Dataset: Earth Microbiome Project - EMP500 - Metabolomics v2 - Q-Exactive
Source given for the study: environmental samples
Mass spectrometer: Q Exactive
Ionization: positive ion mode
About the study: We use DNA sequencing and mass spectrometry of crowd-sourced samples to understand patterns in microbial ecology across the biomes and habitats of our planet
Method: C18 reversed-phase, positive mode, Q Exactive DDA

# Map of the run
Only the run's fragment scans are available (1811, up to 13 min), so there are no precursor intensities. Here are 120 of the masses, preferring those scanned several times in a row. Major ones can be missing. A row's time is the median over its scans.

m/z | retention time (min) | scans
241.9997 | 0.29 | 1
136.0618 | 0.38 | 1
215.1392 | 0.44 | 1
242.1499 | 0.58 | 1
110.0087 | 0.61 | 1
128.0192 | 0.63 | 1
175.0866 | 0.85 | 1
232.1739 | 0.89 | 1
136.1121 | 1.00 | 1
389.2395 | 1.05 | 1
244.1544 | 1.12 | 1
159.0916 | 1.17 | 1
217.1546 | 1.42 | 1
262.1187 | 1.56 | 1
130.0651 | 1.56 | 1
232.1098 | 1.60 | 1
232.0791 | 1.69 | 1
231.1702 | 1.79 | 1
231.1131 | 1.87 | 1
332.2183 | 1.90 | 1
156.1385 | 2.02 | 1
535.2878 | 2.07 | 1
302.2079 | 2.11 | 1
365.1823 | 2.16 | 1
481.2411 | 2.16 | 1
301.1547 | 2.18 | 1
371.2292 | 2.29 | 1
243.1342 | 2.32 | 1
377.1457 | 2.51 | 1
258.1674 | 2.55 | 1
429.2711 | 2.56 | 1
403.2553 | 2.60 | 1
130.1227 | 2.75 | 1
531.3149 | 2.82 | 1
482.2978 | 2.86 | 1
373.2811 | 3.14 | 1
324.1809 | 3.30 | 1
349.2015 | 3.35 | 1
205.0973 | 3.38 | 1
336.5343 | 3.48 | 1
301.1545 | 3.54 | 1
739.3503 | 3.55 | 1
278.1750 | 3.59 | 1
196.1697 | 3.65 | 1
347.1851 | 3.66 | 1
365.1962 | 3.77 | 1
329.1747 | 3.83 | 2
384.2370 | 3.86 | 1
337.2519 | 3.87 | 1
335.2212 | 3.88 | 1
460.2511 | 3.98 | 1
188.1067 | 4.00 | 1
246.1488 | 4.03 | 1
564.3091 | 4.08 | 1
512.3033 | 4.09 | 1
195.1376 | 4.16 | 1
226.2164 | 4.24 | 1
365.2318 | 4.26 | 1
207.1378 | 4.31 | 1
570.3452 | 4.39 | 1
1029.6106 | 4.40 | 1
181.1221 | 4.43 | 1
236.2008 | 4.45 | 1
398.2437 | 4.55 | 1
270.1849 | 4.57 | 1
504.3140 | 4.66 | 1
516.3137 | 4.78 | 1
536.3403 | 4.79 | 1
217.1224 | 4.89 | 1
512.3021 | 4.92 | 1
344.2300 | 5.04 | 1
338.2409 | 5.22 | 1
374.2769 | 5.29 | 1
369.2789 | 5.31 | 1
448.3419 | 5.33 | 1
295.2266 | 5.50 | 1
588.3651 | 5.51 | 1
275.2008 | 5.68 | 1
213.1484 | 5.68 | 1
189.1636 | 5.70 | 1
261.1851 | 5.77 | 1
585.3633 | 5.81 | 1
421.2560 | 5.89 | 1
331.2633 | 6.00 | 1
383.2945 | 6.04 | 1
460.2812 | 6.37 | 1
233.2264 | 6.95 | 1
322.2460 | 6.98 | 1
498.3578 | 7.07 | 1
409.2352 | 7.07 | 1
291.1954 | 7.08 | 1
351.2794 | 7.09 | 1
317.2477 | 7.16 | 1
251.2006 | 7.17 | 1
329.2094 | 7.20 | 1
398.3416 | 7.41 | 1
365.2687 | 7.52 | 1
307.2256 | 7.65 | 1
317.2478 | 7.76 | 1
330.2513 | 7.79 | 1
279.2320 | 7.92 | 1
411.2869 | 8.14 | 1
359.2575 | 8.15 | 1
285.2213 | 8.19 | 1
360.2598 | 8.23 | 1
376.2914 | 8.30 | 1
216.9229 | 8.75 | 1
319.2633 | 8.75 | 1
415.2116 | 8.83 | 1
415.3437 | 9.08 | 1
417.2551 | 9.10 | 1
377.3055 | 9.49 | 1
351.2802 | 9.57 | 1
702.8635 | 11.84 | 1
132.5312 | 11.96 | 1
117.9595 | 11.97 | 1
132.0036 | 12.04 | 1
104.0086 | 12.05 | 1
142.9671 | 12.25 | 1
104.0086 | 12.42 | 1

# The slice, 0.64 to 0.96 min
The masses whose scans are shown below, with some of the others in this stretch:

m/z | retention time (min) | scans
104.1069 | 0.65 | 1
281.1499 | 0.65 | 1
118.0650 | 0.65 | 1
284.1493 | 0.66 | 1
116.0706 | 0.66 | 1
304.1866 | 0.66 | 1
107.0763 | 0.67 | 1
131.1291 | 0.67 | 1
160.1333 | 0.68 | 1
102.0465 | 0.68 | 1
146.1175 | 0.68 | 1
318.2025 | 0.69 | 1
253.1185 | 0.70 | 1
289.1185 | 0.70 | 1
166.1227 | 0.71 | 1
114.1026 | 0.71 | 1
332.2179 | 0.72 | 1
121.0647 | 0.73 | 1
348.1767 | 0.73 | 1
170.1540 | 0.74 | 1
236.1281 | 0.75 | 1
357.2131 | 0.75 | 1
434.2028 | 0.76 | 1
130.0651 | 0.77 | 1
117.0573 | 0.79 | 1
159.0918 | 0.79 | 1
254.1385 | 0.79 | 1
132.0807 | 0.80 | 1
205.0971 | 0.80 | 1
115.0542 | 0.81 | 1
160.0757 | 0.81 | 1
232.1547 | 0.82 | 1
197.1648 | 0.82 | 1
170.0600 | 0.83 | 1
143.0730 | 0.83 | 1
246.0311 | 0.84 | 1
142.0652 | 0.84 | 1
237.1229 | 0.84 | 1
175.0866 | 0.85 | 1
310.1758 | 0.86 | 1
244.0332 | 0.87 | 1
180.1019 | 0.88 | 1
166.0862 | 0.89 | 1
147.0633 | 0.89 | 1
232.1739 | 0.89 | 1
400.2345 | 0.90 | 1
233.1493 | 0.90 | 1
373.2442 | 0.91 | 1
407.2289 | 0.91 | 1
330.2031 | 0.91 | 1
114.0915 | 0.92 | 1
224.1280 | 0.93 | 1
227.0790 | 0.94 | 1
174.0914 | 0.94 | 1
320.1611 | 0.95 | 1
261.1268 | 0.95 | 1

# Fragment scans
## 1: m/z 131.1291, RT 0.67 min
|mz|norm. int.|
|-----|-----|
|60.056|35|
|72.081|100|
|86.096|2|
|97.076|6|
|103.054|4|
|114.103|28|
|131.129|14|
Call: Best structure, with high confidence: Agmatine, N=C(N)NCCCCN (C5H14N4, [M+H]+). Confidence 0.95. Class: Organonitrogen compounds.
Possible structures for C5H14N4 [M+H]+ (probability):
- 0.95 Agmatine, N=C(N)NCCCCN
- 0.05 other
Assigned peaks:
- 131.129 C5H15N4+ (precursor)
- 114.103 C5H12N3+
- 72.081 C4H10N+ (piece *CCCCN)

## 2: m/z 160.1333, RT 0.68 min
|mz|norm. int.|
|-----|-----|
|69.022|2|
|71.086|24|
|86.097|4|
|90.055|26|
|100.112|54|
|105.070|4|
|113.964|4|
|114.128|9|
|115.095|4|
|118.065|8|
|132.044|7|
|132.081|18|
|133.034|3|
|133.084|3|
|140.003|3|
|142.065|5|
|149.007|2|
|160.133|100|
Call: The ion is C8H18NO2+. Confidence 0.99. Class: Carboxylic acids and derivatives.
Assigned peaks:
- 160.133 C8H18NO2+ (precursor)
- 114.128 C7H16N+
- 100.112 C6H14N+
- 90.055 C3H8NO2+
- 86.097 C5H12N+
- 71.086 C5H11+

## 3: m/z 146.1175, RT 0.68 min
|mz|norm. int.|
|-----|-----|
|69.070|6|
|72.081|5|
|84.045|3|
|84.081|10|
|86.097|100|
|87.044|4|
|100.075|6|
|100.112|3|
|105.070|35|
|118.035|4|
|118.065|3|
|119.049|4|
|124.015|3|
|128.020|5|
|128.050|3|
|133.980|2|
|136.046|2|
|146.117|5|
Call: The ion is C7H16NO2+. Confidence 1.00.
Assigned peaks:
- 146.117 C7H16NO2+ (precursor)
- 100.075 C5H10NO+
- 86.097 C5H12N+
- 84.081 C5H10N+
- 72.081 C4H10N+
- 69.070 C5H9+

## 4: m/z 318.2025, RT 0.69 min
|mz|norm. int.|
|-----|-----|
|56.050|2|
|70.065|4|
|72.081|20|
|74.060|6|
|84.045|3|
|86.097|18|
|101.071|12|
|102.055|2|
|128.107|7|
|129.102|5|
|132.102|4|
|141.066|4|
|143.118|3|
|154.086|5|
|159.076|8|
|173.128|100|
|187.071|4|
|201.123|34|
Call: C14H28N3O5+; most likely C14H27N3O5 as [M+H]+. No structure assigned. Confidence 0.98. Class: Polypeptides.
Possible structures for C14H27N3O5 [M+H]+ (probability):
- 0.15 Thr-Val-Val, CC(C)C(NC(=O)C(NC(=O)C(N)C(C)O)C(C)C)C(=O)O
- 0.03 Ser-Leu-Val, CC(C)CC(NC(=O)C(N)CO)C(=O)NC(C(=O)O)C(C)C
- 0.82 other
Assigned peaks:
- 201.123 C9H17N2O3+
- 187.071 C7H11N2O4+
- 173.128 C8H17N2O2+
- 159.076 C6H11N2O3+
- 154.086 C8H12NO2+
- 141.066 C6H9N2O2+
- 129.102 C6H13N2O+
- 128.107 C7H14NO+
- 101.071 C4H9N2O+
- 86.097 C5H12N+
- 74.060 C3H8NO+
- 72.081 C4H10N+
- 70.065 C4H8N+

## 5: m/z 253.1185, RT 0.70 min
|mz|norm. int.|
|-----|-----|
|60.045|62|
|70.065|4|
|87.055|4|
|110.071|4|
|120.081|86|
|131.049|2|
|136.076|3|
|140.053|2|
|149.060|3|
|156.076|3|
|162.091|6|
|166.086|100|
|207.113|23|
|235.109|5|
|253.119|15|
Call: C12H16N2O4, [M+H]+: Ser-phe or an isomer (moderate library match). NC(CO)C(=O)NC(Cc1ccccc1)C(=O)O. (Carboxylic acids and derivatives).
Assigned peaks:
- 253.119 C12H17N2O4+ (precursor)
- 207.113 C11H15N2O2+
- 166.086 C9H12NO2+
- 162.091 C10H12NO+
- 149.060 C9H9O2+
- 136.076 C8H10NO+
- 131.049 C9H7O+
- 120.081 C8H10N+
- 87.055 C3H7N2O+
- 70.065 C4H8N+
- 60.045 C2H6NO+

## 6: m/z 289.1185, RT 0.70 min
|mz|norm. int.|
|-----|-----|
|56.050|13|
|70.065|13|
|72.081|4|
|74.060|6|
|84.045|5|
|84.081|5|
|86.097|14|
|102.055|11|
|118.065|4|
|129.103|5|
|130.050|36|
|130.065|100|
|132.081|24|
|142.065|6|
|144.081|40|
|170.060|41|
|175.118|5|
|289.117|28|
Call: Ion formula probably C15H17N2O4+. Confidence 0.81.
Assigned peaks:
- 289.117 C15H17N2O4+ (precursor)
- 170.060 C11H8NO+
- 144.081 C10H10N+
- 142.065 C10H8N+
- 132.081 C9H10N+
- 130.065 C9H8N+
- 130.050 C5H8NO3+
- 118.065 C8H8N+
- 102.055 C4H8NO2+
- 86.097 C5H12N+
- 84.081 C5H10N+
- 84.045 C4H6NO+
- 74.060 C3H8NO+
- 72.081 C4H10N+
- 70.065 C4H8N+
- 56.050 C3H6N+

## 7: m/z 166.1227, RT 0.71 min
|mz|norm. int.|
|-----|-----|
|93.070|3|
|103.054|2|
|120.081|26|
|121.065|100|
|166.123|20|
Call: The ion is C10H16NO+. Confidence 1.00.
Assigned peaks:
- 166.123 C10H16NO+ (precursor)
- 121.065 C8H9O+
- 120.081 C8H10N+

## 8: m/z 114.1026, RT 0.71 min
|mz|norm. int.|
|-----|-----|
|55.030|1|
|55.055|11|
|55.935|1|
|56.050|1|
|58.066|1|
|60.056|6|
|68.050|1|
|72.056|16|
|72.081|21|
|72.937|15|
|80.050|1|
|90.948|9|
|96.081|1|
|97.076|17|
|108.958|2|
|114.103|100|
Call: Appears at about the same time as scan 1, and together they fit one molecule, C5H14N4, as [M+H]+ there and [M+H-NH3]+ here. So this ion is probably C5H12N3+.
Assigned peaks:
- 114.103 C5H12N3+ (precursor)
- 97.076 C5H9N2+
- 72.081 C4H10N+
- 56.050 C3H6N+
- 55.055 C4H7+
- 55.030 C2H3N2+

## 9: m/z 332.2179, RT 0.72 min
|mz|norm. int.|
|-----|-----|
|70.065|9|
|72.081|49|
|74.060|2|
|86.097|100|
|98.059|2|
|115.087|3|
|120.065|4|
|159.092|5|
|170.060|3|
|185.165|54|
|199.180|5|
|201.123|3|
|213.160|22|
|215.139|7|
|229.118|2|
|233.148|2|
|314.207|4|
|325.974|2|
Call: C15H30N3O5+; most likely C15H29N3O5 as [M+H]+. No structure assigned. Confidence 0.98.
Possible structures for C15H29N3O5 [M+H]+ (probability):
- 0.09 Leu-Val-Thr, CC(C)CC(N)C(=O)NC(C(=O)NC(C(=O)O)C(C)O)C(C)C
- 0.03 Ile-Val-Thr, CCC(C)C(N)C(=O)NC(C(=O)NC(C(=O)O)C(C)O)C(C)C
- 0.88 other
Assigned peaks:
- 314.207 C15H28N3O4+
- 215.139 C10H19N2O3+
- 213.160 C11H21N2O2+
- 199.180 C11H23N2O+
- 185.165 C10H21N2O+
- 159.092 C10H11N2+
- 86.097 C5H12N+
- 72.081 C4H10N+
- 70.065 C4H8N+

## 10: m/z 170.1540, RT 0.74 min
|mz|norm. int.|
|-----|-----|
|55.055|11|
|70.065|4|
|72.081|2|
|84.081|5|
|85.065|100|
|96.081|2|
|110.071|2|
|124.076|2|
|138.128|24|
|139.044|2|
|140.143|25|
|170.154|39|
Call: The ion is C10H20NO+. Confidence 0.96.
Assigned peaks:
- 170.154 C10H20NO+ (precursor)
- 140.143 C9H18N+
- 138.128 C9H16N+
- 85.065 C5H9O+
- 84.081 C5H10N+
- 55.055 C4H7+

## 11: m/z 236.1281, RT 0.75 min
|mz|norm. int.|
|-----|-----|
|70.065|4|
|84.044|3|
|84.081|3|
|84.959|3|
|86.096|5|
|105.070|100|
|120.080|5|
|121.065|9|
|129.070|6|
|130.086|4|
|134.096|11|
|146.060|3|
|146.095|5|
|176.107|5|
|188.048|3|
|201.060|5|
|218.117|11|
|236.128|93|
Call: The ion is C13H18NO3+. Confidence 0.99.
Assigned peaks:
- 236.128 C13H18NO3+ (precursor)
- 218.117 C13H16NO2+
- 176.107 C11H14NO+
- 146.095 C10H12N+
- 134.096 C9H12N+
- 130.086 C6H12NO2+
- 129.070 C10H9+
- 121.065 C8H9O+
- 120.080 C8H10N+
- 105.070 C8H9+
- 86.096 C5H12N+
- 70.065 C4H8N+

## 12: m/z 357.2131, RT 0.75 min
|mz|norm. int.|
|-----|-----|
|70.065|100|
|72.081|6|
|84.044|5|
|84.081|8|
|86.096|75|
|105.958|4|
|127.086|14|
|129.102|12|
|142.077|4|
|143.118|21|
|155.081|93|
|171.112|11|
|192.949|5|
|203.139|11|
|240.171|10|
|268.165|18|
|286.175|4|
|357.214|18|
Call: C16H29N4O5+; most likely C16H28N4O5 as [M+H]+. No structure assigned. Confidence 0.97. Class: Polypeptides.
Possible structures for C16H28N4O5 [M+H]+ (probability):
- 0.08 CCC(C)C(NC(=O)CNC(=O)C1CCCN1)C(=O)NC(C)C(=O)O (in silico)
- 0.03 CC(C)CC(NC(=O)CNC(=O)C1CCCN1)C(=O)NC(C)C(=O)O (in silico)
- 0.89 other
Assigned peaks:
- 357.214 C16H29N4O5+ (precursor)
- 286.175 C13H24N3O4+
- 268.165 C13H22N3O3+
- 240.171 C12H22N3O2+
- 203.139 C9H19N2O3+
- 171.112 C8H15N2O2+
- 155.081 C7H11N2O2+
- 143.118 C7H15N2O+
- 129.102 C6H13N2O+
- 127.086 C6H11N2O+
- 86.096 C5H12N+
- 84.081 C5H10N+
- 84.044 C4H6NO+
- 72.081 C4H10N+
- 70.065 C4H8N+

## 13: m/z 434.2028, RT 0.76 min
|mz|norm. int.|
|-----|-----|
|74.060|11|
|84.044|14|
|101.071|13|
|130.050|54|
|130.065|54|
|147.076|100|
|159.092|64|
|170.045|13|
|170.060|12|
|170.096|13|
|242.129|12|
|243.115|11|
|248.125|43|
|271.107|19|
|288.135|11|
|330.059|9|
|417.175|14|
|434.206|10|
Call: [M+H]+ of C20H27N5O6; probably CC(O)C(NC(=O)C(N)Cc1c[nH]c2ccccc12)C(=O)NC(CCC(N)=O)C(=O)O or a near isomer. Confidence 0.71. Class: Polypeptides.
Assigned peaks:
- 434.206 C20H28N5O6+ (precursor)
- 288.135 C15H18N3O3+
- 271.107 C15H15N2O3+
- 242.129 C14H16N3O+
- 170.096 C12H12N+
- 170.060 C11H8NO+
- 170.045 C7H8NO4+
- 159.092 C10H11N2+
- 147.076 C5H11N2O3+
- 130.065 C9H8N+
- 130.050 C5H8NO3+
- 101.071 C4H9N2O+
- 84.044 C4H6NO+
- 74.060 C3H8NO+

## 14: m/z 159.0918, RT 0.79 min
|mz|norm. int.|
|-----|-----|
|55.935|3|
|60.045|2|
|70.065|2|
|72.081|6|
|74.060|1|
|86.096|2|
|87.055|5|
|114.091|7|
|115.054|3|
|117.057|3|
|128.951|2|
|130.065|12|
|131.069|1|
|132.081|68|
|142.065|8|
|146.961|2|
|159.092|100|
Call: The ion is C10H11N2+. Confidence 1.00.
Assigned peaks:
- 159.092 C10H11N2+ (precursor)
- 142.065 C10H8N+
- 132.081 C9H10N+
- 130.065 C9H8N+
- 115.054 C9H7+

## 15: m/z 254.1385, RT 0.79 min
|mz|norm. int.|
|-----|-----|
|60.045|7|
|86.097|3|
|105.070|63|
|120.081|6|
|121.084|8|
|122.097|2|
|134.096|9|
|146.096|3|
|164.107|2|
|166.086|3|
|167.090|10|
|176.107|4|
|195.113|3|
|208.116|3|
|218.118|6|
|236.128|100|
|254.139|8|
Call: Level 3: related to the [M+H]+ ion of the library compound, OCC(O)C(O)C(O)CNCCc1ccccc1, with -H2 (-2.0157 Da). So [M+H]+ of C13H19NO4. Suggests two fewer hydrogens (one more ring or double bond). The scaffold is a hypothesis.
Assigned peaks:
- 254.139 C13H20NO4+ (precursor)
- 236.128 C13H18NO3+
- 218.118 C13H16NO2+
- 164.107 C10H14NO+
- 146.096 C10H12N+
- 134.096 C9H12N+
- 122.097 C8H12N+
- 120.081 C8H10N+
- 105.070 C8H9+

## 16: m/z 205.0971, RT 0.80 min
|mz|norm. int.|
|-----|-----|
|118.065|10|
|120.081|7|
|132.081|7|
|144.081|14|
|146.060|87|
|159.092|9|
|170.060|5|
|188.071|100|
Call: C11H12N2O2, seen as [M+H]+. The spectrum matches Tryptophan, NC(Cc1c[nH]c2ccccc12)C(=O)O (MSI level 2). Could also be O=C(O)CNCc1c[nH]c2ccccc12. Compound class: Indoles and derivatives.
Assigned peaks:
- 188.071 C11H10NO2+
- 170.060 C11H8NO+
- 159.092 C10H11N2+
- 146.060 C9H8NO+
- 144.081 C10H10N+
- 132.081 C9H10N+
- 118.065 C8H8N+

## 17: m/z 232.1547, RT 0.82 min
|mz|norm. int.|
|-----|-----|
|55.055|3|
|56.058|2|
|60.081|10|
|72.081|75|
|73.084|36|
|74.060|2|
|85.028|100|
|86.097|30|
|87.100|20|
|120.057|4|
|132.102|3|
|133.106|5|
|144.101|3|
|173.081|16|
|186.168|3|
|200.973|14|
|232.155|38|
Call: Level 3: CAR 4:0 | C11H21NO4 | [M+H]+. The spectrum gives chain length, not branching or attachment site.
Assigned peaks:
- 232.155 C11H22NO4+ (precursor)
- 173.081 C8H13O4+
- 86.097 C5H12N+
- 85.028 C4H5O2+
- 72.081 C4H10N+
- 60.081 C3H10N+

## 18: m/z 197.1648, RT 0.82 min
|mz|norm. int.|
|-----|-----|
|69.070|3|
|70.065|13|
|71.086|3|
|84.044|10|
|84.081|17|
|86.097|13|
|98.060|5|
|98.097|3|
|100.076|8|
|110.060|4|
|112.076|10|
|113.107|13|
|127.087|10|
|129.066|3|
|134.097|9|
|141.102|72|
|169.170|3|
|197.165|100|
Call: Ion formula probably C11H21N2O+. Confidence 0.76.
Assigned peaks:
- 197.165 C11H21N2O+ (precursor)
- 169.170 C10H21N2+
- 141.102 C7H13N2O+
- 134.097 C9H12N+
- 127.087 C6H11N2O+
- 113.107 C6H13N2+
- 112.076 C6H10NO+
- 110.060 C6H8NO+
- 100.076 C5H10NO+
- 98.097 C6H12N+
- 98.060 C5H8NO+
- 86.097 C5H12N+
- 84.081 C5H10N+
- 84.044 C4H6NO+
- 70.065 C4H8N+
- 69.070 C5H9+

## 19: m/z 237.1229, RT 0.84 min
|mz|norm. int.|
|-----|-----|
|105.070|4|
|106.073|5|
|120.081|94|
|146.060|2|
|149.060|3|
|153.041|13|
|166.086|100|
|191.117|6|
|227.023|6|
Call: C12H17N2O3+; most likely C12H16N2O3 as [M+H]+. No structure assigned. Confidence 0.98. Class: Carboxylic acids and derivatives.
Possible structures for C12H16N2O3 [M+H]+ (probability):
- 0.30 Ala-phe, CC(N)C(=O)NC(Cc1ccccc1)C(=O)O
- 0.70 other
Assigned peaks:
- 191.117 C11H15N2O+
- 166.086 C9H12NO2+
- 120.081 C8H10N+
- 105.070 C8H9+

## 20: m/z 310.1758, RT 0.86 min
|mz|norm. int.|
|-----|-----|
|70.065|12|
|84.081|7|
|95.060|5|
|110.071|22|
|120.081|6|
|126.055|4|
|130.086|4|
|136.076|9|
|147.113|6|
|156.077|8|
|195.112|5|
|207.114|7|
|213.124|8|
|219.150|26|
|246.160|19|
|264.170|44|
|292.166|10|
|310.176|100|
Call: The ion is C15H24N3O4+. Confidence 0.99.
Assigned peaks:
- 310.176 C15H24N3O4+ (precursor)
- 292.166 C15H22N3O3+
- 264.170 C14H22N3O2+
- 246.160 C14H20N3O+
- 219.150 C13H19N2O+
- 213.124 C10H17N2O3+
- 156.077 C6H10N3O2+
- 147.113 C6H15N2O2+
- 136.076 C8H10NO+
- 130.086 C6H12NO2+
- 126.055 C6H8NO2+
- 120.081 C8H10N+
- 110.071 C5H8N3+
- 95.060 C5H7N2+
- 84.081 C5H10N+
- 70.065 C4H8N+

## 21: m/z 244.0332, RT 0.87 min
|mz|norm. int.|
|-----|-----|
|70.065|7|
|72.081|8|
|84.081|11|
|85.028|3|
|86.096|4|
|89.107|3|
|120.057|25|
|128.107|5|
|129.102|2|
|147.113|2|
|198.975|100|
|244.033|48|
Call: C10H15BrNO+; most likely C10H14BrNO as [M+H]+. No structure assigned. Confidence 0.93.
Possible structures for C10H14BrNO [M+H]+ (probability):
- 0.12 2-bromo-4-[2-(dimethylamino)ethyl]phenol, CN(C)CCc1ccc(O)c(Br)c1 (in silico)
- 0.88 other
Assigned peaks:
- 244.033 C10H15BrNO+ (precursor)
- 198.975 C8H8BrO+
- 128.107 C7H14NO+
- 120.057 C8H8O+•
- 84.081 C5H10N+
- 72.081 C4H10N+
- 70.065 C4H8N+

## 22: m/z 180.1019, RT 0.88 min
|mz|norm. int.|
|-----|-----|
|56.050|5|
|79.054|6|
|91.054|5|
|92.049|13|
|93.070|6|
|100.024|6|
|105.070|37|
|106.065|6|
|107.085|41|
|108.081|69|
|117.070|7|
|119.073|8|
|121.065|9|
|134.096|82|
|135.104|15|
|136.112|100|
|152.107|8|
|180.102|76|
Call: C10H14NO2+; most likely C10H13NO2 as [M+H]+. No structure assigned. Confidence 0.85.
Assigned peaks:
- 180.102 C10H14NO2+ (precursor)
- 152.107 C9H14NO+
- 136.112 C9H14N+
- 135.104 C9H13N+•
- 134.096 C9H12N+
- 121.065 C8H9O+
- 117.070 C9H9+
- 108.081 C7H10N+
- 107.085 C8H11+
- 106.065 C7H8N+
- 105.070 C8H9+
- 93.070 C7H9+
- 92.049 C6H6N+
- 91.054 C7H7+
- 79.054 C6H7+
- 56.050 C3H6N+

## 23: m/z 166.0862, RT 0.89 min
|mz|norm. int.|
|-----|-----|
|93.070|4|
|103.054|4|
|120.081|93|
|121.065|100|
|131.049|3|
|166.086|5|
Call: The ion is C9H12NO2+. Confidence 1.00.
Assigned peaks:
- 166.086 C9H12NO2+ (precursor)
- 121.065 C8H9O+
- 120.081 C8H10N+
- 103.054 C8H7+

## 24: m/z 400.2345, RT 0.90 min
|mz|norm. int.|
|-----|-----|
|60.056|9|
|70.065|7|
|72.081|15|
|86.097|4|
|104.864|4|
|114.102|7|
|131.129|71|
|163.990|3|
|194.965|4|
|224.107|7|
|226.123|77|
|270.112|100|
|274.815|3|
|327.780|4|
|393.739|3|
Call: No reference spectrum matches. Formula candidates: C21H30N5O3+ 0.75. Top candidate: [M+H]+ of C21H29N5O3. Under C21H30N5O3+: fragment formulas: 270.112 C16H16NO3+, 226.123 C15H16NO+, 224.107 C15H14NO+, 131.129 C5H15N4+, 114.102 C5H12N3+, 86.097 C5H12N+, 72.081 C4H10N+, 70.065 C4H8N+.

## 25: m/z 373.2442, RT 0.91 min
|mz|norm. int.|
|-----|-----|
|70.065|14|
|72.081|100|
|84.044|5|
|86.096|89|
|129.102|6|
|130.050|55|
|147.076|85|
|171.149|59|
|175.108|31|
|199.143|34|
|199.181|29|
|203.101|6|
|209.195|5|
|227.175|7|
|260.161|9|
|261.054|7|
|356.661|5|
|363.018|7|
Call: C17H33N4O5+; most likely C17H32N4O5 as [M+H]+. No structure assigned. Confidence 0.96. Class: Polypeptides.
Assigned peaks:
- 260.161 C11H22N3O4+
- 227.175 C12H23N2O2+
- 199.181 C11H23N2O+
- 199.143 C10H19N2O2+
- 175.108 C7H15N2O3+
- 171.149 C9H19N2O+
- 147.076 C5H11N2O3+
- 130.050 C5H8NO3+
- 129.102 C6H13N2O+
- 86.096 C5H12N+
- 84.044 C4H6NO+
- 72.081 C4H10N+
- 70.065 C4H8N+

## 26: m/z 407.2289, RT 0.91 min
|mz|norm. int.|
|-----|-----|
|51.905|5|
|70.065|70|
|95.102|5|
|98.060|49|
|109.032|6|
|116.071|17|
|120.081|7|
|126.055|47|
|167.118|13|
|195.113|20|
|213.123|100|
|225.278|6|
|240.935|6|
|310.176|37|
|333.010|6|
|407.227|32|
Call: C20H31N4O5+; most likely C20H30N4O5 as [M+H]+. No structure assigned. Confidence 0.97.
Possible structures for C20H30N4O5 [M+H]+ (probability):
- 0.22 O=C(O)C1CCCN1C(=O)C1CCCN1C(=O)C1CCCN1C(=O)C1CCCN1 (in silico)
- 0.04 O=C(OC(=O)C1CCCN1C(=O)C1CCCN1)C1CCCN1C(=O)C1CCCN1
- 0.74 other
Assigned peaks:
- 407.227 C20H31N4O5+ (precursor)
- 310.176 C15H24N3O4+
- 213.123 C10H17N2O3+
- 195.113 C10H15N2O2+
- 167.118 C9H15N2O+
- 126.055 C6H8NO2+
- 120.081 C8H10N+
- 116.071 C5H10NO2+
- 98.060 C5H8NO+
- 70.065 C4H8N+

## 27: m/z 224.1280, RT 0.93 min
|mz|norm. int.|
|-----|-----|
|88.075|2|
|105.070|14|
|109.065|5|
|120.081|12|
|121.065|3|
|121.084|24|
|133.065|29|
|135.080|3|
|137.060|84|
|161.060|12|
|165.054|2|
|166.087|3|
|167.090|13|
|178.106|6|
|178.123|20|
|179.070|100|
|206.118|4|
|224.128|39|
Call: The ion is C12H18NO3+. Confidence 1.00. Class: Carboxylic acids and derivatives.
Assigned peaks:
- 224.128 C12H18NO3+ (precursor)
- 179.070 C10H11O3+
- 178.123 C11H16NO+
- 161.060 C10H9O2+
- 137.060 C8H9O2+
- 133.065 C9H9O+
- 120.081 C8H10N+
- 109.065 C7H9O+
- 105.070 C8H9+

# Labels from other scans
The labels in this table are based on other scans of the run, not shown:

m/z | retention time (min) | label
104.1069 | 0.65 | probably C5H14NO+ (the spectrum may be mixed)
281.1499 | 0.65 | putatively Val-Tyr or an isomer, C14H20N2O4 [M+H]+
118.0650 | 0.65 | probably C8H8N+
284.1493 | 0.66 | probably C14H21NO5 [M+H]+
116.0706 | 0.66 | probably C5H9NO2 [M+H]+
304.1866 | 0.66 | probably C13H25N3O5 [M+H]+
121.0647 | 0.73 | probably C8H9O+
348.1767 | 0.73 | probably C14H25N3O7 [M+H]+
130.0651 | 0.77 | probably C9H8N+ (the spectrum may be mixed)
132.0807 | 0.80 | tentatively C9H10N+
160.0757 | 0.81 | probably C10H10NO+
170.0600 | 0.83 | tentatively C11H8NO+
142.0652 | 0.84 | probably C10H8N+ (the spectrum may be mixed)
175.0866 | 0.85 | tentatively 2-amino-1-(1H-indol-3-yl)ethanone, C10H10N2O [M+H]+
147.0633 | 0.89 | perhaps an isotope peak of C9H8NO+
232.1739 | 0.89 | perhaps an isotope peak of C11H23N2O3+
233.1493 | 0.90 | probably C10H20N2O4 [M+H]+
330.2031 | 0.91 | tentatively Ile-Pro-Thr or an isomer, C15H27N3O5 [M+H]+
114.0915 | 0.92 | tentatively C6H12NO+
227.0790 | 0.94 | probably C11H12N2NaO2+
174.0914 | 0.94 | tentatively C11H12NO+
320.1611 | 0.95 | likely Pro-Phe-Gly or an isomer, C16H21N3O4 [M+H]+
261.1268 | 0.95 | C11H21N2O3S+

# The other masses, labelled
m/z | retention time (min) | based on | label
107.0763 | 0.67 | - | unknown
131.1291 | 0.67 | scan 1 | Agmatine, C5H14N4 [M+H]+
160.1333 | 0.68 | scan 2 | C8H18NO2+
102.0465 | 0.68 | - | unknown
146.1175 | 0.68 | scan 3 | C7H16NO2+
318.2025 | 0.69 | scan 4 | probably C14H27N3O5 [M+H]+
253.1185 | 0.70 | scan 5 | tentatively Ser-phe or an isomer, C12H16N2O4 [M+H]+
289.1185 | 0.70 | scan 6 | tentatively C15H17N2O4+
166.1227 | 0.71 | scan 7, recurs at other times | C10H16NO+ (perhaps background, or a peak's tail)
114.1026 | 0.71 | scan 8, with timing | probably [M+H-NH3]+ of the molecule that gives 131.1291 (Agmatine)
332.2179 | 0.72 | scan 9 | probably C15H29N3O5 [M+H]+
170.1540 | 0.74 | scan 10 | C10H20NO+
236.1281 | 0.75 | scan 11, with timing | probably [M+H-H2O]+ of the molecule that gives 254.1385 (C13H19NO4)
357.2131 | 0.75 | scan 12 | probably C16H28N4O5 [M+H]+
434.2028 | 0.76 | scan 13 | likely CC(O)C(NC(=O)C(N)Cc1c[nH]c2ccccc12)C(=O)NC(CCC(N)=O)C(=O)O or an isomer, C20H27N5O6 [M+H]+
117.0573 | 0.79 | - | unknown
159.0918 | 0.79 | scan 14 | C10H11N2+
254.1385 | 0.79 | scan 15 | probably C13H19NO4 [M+H]+
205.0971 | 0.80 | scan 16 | putatively Tryptophan or an isomer, C11H12N2O2 [M+H]+
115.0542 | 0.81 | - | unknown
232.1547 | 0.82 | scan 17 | CAR 4:0, C11H21NO4 [M+H]+
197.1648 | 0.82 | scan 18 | tentatively C11H21N2O+
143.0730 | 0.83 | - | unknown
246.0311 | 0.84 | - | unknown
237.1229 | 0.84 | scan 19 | probably C12H16N2O3 [M+H]+
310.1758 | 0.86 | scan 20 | C15H24N3O4+
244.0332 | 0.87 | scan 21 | probably C10H14BrNO [M+H]+
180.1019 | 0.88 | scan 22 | probably C10H13NO2 [M+H]+
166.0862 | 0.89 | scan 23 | C9H12NO2+
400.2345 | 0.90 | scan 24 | unknown
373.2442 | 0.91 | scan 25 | probably C17H32N4O5 [M+H]+
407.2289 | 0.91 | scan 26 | probably C20H30N4O5 [M+H]+
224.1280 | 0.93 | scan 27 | C12H18NO3+

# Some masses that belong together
- At 0.67 min, 2 masses probably come from one molecule, Agmatine (C5H14N4): 131.1291 [M+H]+ and 114.1026 [M+H-NH3]+.
- At 0.79 min, 2 masses probably come from one molecule, C13H19NO4: 254.1385 [M+H]+ and 236.1281 [M+H-H2O]+.